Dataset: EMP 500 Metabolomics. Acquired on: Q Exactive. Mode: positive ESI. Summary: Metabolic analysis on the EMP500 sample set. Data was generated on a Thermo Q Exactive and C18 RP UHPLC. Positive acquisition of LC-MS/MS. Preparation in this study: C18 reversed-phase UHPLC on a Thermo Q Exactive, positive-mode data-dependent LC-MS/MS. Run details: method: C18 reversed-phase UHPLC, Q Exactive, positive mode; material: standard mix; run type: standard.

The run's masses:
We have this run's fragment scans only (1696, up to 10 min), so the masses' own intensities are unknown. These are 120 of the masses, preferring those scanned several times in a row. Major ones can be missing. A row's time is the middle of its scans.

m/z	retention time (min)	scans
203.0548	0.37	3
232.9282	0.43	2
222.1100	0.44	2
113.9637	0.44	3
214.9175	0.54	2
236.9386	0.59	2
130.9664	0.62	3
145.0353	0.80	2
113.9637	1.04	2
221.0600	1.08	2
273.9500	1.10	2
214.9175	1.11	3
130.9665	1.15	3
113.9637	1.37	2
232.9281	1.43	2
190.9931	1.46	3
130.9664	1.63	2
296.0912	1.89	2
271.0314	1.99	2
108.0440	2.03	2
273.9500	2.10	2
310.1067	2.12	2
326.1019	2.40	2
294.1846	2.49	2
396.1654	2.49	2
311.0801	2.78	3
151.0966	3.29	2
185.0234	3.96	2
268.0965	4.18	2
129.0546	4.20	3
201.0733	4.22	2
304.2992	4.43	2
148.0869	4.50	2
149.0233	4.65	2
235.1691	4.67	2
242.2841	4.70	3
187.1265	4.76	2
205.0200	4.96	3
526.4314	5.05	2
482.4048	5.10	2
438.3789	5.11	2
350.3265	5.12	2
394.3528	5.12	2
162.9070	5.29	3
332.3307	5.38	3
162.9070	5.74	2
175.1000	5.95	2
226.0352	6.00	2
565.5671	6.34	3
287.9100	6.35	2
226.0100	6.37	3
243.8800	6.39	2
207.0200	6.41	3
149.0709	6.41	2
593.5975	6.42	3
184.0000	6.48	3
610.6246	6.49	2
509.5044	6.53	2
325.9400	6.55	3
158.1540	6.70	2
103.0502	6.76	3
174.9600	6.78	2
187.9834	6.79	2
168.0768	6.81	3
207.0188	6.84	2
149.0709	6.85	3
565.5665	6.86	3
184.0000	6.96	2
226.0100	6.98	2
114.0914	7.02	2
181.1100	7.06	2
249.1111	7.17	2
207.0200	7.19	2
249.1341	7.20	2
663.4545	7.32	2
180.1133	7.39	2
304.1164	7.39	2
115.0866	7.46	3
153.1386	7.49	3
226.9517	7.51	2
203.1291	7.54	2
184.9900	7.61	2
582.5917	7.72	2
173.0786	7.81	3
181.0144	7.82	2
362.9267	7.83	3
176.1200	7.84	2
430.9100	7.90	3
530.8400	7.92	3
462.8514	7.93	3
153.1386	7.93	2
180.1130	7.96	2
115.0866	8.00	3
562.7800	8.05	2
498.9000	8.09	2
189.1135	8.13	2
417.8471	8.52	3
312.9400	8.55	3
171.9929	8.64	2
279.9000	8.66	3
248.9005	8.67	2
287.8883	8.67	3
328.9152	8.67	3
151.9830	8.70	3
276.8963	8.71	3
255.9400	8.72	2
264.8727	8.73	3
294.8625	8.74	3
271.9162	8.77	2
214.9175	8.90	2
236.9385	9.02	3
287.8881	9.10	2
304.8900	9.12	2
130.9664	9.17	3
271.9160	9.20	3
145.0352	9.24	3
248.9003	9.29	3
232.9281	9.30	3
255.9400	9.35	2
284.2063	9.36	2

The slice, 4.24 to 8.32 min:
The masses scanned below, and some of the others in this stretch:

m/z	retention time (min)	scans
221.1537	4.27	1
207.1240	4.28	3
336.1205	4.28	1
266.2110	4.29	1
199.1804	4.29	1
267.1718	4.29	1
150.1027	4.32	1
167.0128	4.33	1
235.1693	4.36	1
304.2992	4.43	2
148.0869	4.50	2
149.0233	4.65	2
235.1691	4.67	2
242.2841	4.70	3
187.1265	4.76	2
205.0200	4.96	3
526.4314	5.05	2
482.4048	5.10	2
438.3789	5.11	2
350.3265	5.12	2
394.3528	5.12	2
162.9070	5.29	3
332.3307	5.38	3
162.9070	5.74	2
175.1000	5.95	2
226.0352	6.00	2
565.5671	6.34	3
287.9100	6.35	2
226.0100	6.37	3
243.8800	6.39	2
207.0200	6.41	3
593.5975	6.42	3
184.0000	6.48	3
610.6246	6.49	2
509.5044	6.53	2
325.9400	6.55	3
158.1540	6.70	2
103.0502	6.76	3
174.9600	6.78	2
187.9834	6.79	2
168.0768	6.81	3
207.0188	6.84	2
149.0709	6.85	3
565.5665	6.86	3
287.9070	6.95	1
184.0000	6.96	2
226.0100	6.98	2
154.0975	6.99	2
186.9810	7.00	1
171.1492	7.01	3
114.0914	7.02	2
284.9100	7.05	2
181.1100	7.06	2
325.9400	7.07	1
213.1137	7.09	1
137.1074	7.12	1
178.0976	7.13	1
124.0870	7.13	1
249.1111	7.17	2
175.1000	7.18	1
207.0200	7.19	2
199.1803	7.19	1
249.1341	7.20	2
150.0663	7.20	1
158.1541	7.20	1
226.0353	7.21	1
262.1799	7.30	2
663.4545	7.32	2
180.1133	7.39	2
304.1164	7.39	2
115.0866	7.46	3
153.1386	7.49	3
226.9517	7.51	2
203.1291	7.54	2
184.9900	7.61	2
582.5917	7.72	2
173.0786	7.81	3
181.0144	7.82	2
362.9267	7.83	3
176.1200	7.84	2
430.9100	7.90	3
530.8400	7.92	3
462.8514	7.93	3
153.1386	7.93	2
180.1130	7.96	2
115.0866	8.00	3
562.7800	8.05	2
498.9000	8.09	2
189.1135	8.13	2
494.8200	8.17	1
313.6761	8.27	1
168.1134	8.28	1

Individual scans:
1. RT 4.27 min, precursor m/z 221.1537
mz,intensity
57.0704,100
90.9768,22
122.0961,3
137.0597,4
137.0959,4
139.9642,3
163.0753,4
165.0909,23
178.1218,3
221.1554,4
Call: Likely 2,6-Di-tert-butyl-1,4-benzoquinone, CC(C)(C)C1=CC(=O)C=C(C(C)(C)C)C1=O (C14H20O2, [M+H]+). Estimated probability 0.81. Class: Prenol lipids.
Ranked candidates for C14H20O2 [M+H]+:
  2,6-Di-tert-butyl-1,4-benzoquinone, CC(C)(C)C1=CC(=O)C=C(C(C)(C)C)C1=O (81%)
  CC(C)(C)C1=CC(=O)C(C(C)(C)C)=CC1=O (8%)
  not listed (11%)
Assigned peaks:
  57.0704 C4H9+ (piece *C(C)(C)C)
  163.0753 C10H11O2+ (piece *C1=CC(=O)C=C(C(C)(C)C)C1=O)
  165.0909 C10H13O2+ (piece *C1=CC(=O)C=C(C(C)(C)C)C1=O)
  221.1554 precursor

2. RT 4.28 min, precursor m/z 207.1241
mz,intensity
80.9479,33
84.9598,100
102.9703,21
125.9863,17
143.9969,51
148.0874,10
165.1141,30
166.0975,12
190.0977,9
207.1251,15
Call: Best ion formula, uncertain: C10H15N4O+. This ion alone may not settle the call. Some main peaks are unassigned, so the spectrum may be mixed.

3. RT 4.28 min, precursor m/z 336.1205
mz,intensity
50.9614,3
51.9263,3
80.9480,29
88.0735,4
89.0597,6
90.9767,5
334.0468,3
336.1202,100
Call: Ion formula C18H19NNaO4+; adduct and structure open. This ion alone may not settle the call.

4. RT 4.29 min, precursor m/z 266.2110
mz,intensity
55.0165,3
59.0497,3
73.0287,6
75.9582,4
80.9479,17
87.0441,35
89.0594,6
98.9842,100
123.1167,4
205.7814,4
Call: Best ion formula, uncertain: C16H28NO2+. This ion alone may not settle the call. Some main peaks are unassigned, so the spectrum may be mixed.

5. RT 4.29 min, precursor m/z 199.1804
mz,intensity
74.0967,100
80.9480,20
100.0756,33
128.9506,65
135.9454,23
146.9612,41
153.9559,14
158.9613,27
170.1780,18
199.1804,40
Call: Best ion formula, uncertain: C11H23N2O+.

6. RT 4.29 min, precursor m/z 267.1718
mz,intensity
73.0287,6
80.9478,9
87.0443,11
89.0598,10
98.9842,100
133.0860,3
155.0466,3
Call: Fragments with one fitting formula: 89.0598 C4H9O2+, 87.0443 C4H7O2+, 73.0287 C3H5O2+. Formula candidates: C14H28KO2+ 0.49; C12H28O4P+ 0.40.

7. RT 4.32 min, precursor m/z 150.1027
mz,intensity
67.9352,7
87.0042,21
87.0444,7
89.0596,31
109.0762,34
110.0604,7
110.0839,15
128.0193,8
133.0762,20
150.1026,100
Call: Ion formula C8H12N3+; adduct and structure open. This scan alone may not settle the call.

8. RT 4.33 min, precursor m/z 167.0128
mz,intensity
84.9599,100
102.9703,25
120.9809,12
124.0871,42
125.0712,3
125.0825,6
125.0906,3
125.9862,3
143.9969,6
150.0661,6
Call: Likely calcium adduct ion: CaC5H7N2O2+. Estimated probability 0.89.

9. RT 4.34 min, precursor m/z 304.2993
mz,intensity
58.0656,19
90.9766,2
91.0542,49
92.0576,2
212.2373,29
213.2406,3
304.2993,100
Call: Tentatively Benzododecinium, CCCCCCCCCCCC[N+](C)(C)Cc1ccccc1 or a related isomer (C21H38N, [M]+). Estimated probability 0.70.
Assigned peaks:
  58.0656 C3H8N+
  91.0542 C7H7+
  212.2373 C14H30N+
  304.2993 precursor

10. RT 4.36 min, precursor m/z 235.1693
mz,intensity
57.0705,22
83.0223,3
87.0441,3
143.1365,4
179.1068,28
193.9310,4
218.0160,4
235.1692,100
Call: Likely 3,5-Ditert-butyl-4-hydroxybenzaldehyde, CC(C)(C)c1cc(C=O)cc(C(C)(C)C)c1O (C15H22O2, [M+H]+). Estimated probability 0.75.
Ranked candidates for C15H22O2 [M+H]+:
  3,5-Ditert-butyl-4-hydroxybenzaldehyde, CC(C)(C)c1cc(C=O)cc(C(C)(C)C)c1O (75%)
  3,5-Di-tert-butylsalicylaldehyde, CC(C)(C)c1cc(C=O)c(O)c(C(C)(C)C)c1 (12%)
  not listed (13%)
Assigned peaks:
  57.0705 C4H9+ (piece *C(C)(C)C)
  87.0441 C4H7O2+
  179.1068 C11H15O2+ (piece *c1cc(C=O)cc(C(C)(C)C)c1O)
  235.1692 precursor

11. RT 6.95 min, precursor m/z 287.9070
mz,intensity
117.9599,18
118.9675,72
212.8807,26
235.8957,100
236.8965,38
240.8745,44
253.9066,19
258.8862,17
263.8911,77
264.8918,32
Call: Likely inorganic or metal-containing ion. Estimated probability 0.80.

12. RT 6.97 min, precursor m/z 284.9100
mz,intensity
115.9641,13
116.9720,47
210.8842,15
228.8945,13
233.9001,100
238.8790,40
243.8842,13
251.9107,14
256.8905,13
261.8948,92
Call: Likely inorganic or metal-containing ion. Estimated probability 0.80.

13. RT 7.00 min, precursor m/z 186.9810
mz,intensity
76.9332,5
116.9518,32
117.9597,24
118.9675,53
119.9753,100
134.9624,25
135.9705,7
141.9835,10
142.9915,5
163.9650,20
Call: Likely inorganic or metal-containing ion. Estimated probability 0.80.

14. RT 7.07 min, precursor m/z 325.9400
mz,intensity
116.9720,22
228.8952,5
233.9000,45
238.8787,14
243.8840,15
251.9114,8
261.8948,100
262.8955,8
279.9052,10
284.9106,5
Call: Likely inorganic or metal-containing ion. Estimated probability 0.80.

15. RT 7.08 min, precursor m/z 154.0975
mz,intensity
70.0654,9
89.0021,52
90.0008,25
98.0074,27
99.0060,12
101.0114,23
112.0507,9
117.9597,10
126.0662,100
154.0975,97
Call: C7H12N3O+; most likely C7H11N3O as [M+H]+. No structure assigned.

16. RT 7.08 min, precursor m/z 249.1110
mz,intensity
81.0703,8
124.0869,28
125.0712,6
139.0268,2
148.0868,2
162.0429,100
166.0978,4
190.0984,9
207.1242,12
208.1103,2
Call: Fragments with one fitting formula: 125.0712 C6H9N2O+, 81.0703 C6H9+.

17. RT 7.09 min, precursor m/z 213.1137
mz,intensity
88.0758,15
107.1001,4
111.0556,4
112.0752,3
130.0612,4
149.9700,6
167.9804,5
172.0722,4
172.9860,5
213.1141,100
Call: Best ion formula, uncertain: C12H13N4+. This ion alone may not settle the call.

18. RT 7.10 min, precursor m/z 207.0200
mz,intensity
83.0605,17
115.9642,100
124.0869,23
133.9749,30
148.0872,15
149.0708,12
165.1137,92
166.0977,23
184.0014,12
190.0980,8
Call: Not annotated.

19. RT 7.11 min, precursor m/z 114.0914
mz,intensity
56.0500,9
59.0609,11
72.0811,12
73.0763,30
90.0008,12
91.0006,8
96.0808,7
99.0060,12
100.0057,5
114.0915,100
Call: C6H12NO+; most likely C6H11NO as [M+H]+. No structure assigned.

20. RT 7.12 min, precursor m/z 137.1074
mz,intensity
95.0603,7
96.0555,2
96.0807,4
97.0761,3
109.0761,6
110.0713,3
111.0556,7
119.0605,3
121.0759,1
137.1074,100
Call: Ion formula C8H13N2+; adduct and structure open. Estimated probability 1.00.
Assigned peaks:
  95.0603 C5H7N2+
  96.0807 C6H10N+
  97.0761 C5H9N2+
  109.0761 C6H9N2+
  121.0759 C7H9N2+
  137.1074 precursor

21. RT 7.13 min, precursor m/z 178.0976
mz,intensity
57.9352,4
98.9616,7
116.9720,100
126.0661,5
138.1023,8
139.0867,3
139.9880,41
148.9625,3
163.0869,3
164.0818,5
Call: Best ion formula, uncertain: C9H12N3O+. This scan alone may not settle the call. Some main peaks are unassigned, so the spectrum may be mixed.

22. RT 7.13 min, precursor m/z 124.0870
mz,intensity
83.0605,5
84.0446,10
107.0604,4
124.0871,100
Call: Ion formula C6H10N3+; adduct and structure open.

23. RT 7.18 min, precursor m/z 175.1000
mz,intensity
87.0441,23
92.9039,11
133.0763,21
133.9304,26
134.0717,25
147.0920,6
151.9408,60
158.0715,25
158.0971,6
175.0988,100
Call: Fragments with one fitting formula: 158.0971 C11H12N+, 147.0920 C9H11N2+, 133.0763 C8H9N2+.

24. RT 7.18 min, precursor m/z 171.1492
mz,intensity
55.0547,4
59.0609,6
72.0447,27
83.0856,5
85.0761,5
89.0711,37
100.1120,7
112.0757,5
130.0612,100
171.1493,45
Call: C9H19N2O+; most likely C9H18N2O as [M+H]+. No structure assigned.

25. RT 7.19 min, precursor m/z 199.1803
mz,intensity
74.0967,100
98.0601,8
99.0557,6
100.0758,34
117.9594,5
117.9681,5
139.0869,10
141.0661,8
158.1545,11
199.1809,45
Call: C11H23N2O+; most likely C11H22N2O as [M+H]+. No structure assigned. Estimated probability 0.82.
Ranked candidates for C11H22N2O [M+H]+:
  3-cyclohexyl-1,1-diethylurea, CCN(CC)C(=O)NC1CCCCC1 (36%)
  not listed (64%)
Assigned peaks:
  74.0967 C4H12N+
  98.0601 C5H8NO+
  99.0557 C4H7N2O+
  100.0758 C5H10NO+
  158.1545 C9H20NO+
  199.1809 precursor

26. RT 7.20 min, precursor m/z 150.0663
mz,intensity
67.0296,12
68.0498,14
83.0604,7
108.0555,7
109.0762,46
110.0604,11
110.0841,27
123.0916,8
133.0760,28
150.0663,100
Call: Best ion formula, uncertain: C7H8N3O+.

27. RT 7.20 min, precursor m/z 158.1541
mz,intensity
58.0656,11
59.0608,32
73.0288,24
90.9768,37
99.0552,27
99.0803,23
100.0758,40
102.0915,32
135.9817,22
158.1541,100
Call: C9H20NO+; most likely C9H19NO as [M+H]+. No structure assigned.

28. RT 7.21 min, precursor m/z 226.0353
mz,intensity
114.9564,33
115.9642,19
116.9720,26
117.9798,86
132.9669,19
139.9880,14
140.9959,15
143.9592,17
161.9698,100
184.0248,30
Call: Likely inorganic or metal-containing ion. This scan alone may not settle the call. Estimated probability 0.77.

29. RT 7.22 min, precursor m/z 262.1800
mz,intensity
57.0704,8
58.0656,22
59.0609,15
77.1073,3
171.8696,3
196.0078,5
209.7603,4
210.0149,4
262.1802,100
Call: Best ion formula, uncertain: C16H24NO2+. This scan alone may not settle the call.

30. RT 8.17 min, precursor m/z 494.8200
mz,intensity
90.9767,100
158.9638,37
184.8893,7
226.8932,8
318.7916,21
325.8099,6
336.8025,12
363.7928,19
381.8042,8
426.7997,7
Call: Likely inorganic or metal-containing ion. Estimated probability 0.65.

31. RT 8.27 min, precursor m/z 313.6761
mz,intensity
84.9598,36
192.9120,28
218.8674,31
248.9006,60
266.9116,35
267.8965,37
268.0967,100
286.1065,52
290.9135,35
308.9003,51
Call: Likely inorganic or metal-containing ion. Estimated probability 0.65.

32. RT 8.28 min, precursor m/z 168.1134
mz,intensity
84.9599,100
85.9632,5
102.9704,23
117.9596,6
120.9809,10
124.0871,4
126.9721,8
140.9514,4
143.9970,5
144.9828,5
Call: Best ion formula, uncertain: C8H14N3O+. Some main peaks are unassigned, so the spectrum may be mixed.

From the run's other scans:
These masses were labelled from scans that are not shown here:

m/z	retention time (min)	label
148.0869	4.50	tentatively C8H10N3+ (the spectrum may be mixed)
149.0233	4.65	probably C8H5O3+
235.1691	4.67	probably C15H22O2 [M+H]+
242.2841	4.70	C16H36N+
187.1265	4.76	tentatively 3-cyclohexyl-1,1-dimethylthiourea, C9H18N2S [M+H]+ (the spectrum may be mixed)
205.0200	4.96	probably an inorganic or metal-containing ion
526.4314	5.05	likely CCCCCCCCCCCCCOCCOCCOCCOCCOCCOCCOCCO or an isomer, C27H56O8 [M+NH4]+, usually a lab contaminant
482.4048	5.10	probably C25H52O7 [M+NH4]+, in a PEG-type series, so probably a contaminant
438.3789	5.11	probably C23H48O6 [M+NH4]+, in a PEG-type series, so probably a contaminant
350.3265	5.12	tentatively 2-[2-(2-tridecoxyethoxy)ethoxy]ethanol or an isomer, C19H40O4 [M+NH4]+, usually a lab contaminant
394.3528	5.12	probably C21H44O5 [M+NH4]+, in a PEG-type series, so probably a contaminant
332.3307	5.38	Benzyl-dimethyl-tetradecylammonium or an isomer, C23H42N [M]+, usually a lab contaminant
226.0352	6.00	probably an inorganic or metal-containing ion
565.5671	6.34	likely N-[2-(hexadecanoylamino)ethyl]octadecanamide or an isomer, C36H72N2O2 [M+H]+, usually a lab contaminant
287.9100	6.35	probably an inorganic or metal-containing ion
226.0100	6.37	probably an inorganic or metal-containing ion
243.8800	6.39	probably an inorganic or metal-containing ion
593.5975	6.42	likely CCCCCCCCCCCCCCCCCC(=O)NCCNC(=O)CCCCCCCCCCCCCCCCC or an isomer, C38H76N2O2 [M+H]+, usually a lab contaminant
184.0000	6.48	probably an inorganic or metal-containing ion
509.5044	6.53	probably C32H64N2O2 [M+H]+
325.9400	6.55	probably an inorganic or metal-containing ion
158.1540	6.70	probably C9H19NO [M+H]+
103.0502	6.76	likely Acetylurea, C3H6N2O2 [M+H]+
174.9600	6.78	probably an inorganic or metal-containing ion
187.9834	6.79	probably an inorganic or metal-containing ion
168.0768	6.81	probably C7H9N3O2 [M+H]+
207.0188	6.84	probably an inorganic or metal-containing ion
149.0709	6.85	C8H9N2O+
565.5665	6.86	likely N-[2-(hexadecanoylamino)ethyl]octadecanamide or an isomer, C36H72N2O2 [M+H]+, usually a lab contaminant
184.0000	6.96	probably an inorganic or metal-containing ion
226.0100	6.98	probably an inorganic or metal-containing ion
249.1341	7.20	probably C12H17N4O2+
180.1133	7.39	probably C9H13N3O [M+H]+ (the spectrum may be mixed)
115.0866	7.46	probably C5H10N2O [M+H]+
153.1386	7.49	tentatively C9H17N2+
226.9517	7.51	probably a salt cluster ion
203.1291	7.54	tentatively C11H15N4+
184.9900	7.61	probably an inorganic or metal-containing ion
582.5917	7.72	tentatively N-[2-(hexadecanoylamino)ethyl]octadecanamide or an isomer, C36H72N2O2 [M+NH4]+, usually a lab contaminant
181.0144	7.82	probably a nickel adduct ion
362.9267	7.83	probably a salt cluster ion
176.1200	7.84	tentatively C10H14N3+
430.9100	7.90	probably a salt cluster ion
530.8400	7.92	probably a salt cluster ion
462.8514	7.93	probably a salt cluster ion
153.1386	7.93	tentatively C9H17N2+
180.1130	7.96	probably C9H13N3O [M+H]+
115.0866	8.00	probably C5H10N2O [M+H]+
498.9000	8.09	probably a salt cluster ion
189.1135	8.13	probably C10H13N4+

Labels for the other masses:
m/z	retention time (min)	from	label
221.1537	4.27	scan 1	likely 2,6-Di-tert-butyl-1,4-benzoquinone, C14H20O2 [M+H]+, usually a lab contaminant
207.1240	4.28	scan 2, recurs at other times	tentatively C10H15N4O+ (the spectrum may be mixed) (perhaps background, or a peak's tail)
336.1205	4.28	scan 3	probably C18H19NNaO4+
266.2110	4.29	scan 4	tentatively C16H28NO2+ (the spectrum may be mixed)
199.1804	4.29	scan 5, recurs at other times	tentatively C11H23N2O+ (perhaps background, or a peak's tail)
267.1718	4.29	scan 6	unlabelled
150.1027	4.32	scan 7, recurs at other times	probably C8H12N3+ (perhaps background, or a peak's tail)
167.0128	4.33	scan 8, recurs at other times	probably a calcium adduct ion (perhaps background, or a peak's tail)
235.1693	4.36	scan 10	likely 3,5-Ditert-butyl-4-hydroxybenzaldehyde, C15H22O2 [M+H]+, usually a lab contaminant
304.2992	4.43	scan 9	tentatively Benzododecinium or an isomer, C21H38N [M]+, usually a lab contaminant
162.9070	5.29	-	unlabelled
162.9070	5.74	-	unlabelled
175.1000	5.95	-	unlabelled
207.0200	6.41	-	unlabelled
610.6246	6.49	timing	probably [M+NH4]+ of the molecule that gives 593.5975 (C38H76N2O2), usually a lab contaminant
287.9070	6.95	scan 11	probably an inorganic or metal-containing ion
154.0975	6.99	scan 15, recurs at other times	probably C7H11N3O [M+H]+ (perhaps background, or a peak's tail)
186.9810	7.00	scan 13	probably an inorganic or metal-containing ion
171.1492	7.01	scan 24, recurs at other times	probably C9H18N2O [M+H]+ (perhaps background, or a peak's tail)
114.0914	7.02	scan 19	probably C6H11NO [M+H]+
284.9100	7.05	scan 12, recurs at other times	probably an inorganic or metal-containing ion (perhaps background, or a peak's tail)
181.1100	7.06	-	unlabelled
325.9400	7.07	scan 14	probably an inorganic or metal-containing ion
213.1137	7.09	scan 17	tentatively C12H13N4+
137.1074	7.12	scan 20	C8H13N2+
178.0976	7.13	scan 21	tentatively C9H12N3O+ (the spectrum may be mixed)
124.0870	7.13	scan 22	probably C6H10N3+
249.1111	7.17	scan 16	unlabelled
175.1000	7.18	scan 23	unlabelled
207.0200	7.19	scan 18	unlabelled
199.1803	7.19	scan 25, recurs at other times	probably C11H22N2O [M+H]+ (perhaps background, or a peak's tail)
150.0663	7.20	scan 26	tentatively C7H8N3O+
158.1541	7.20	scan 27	probably C9H19NO [M+H]+
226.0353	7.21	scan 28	probably an inorganic or metal-containing ion
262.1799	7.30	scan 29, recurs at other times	tentatively C16H24NO2+ (perhaps background, or a peak's tail)
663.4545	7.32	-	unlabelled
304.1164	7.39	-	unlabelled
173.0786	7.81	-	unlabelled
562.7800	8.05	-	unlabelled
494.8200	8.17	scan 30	probably an inorganic or metal-containing ion
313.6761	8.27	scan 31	probably an inorganic or metal-containing ion
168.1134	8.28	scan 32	tentatively C8H14N3O+ (the spectrum may be mixed)

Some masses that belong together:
- At 6.42 min, 2 masses probably come from one molecule, likely CCCCCCCCCCCCCCCCCC(=O)NCCNC(=O)CCCCCCCCCCCCCCCCC or an isomer (C38H76N2O2), usually a lab contaminant: 593.5975 [M+H]+ and 610.6246 [M+NH4]+.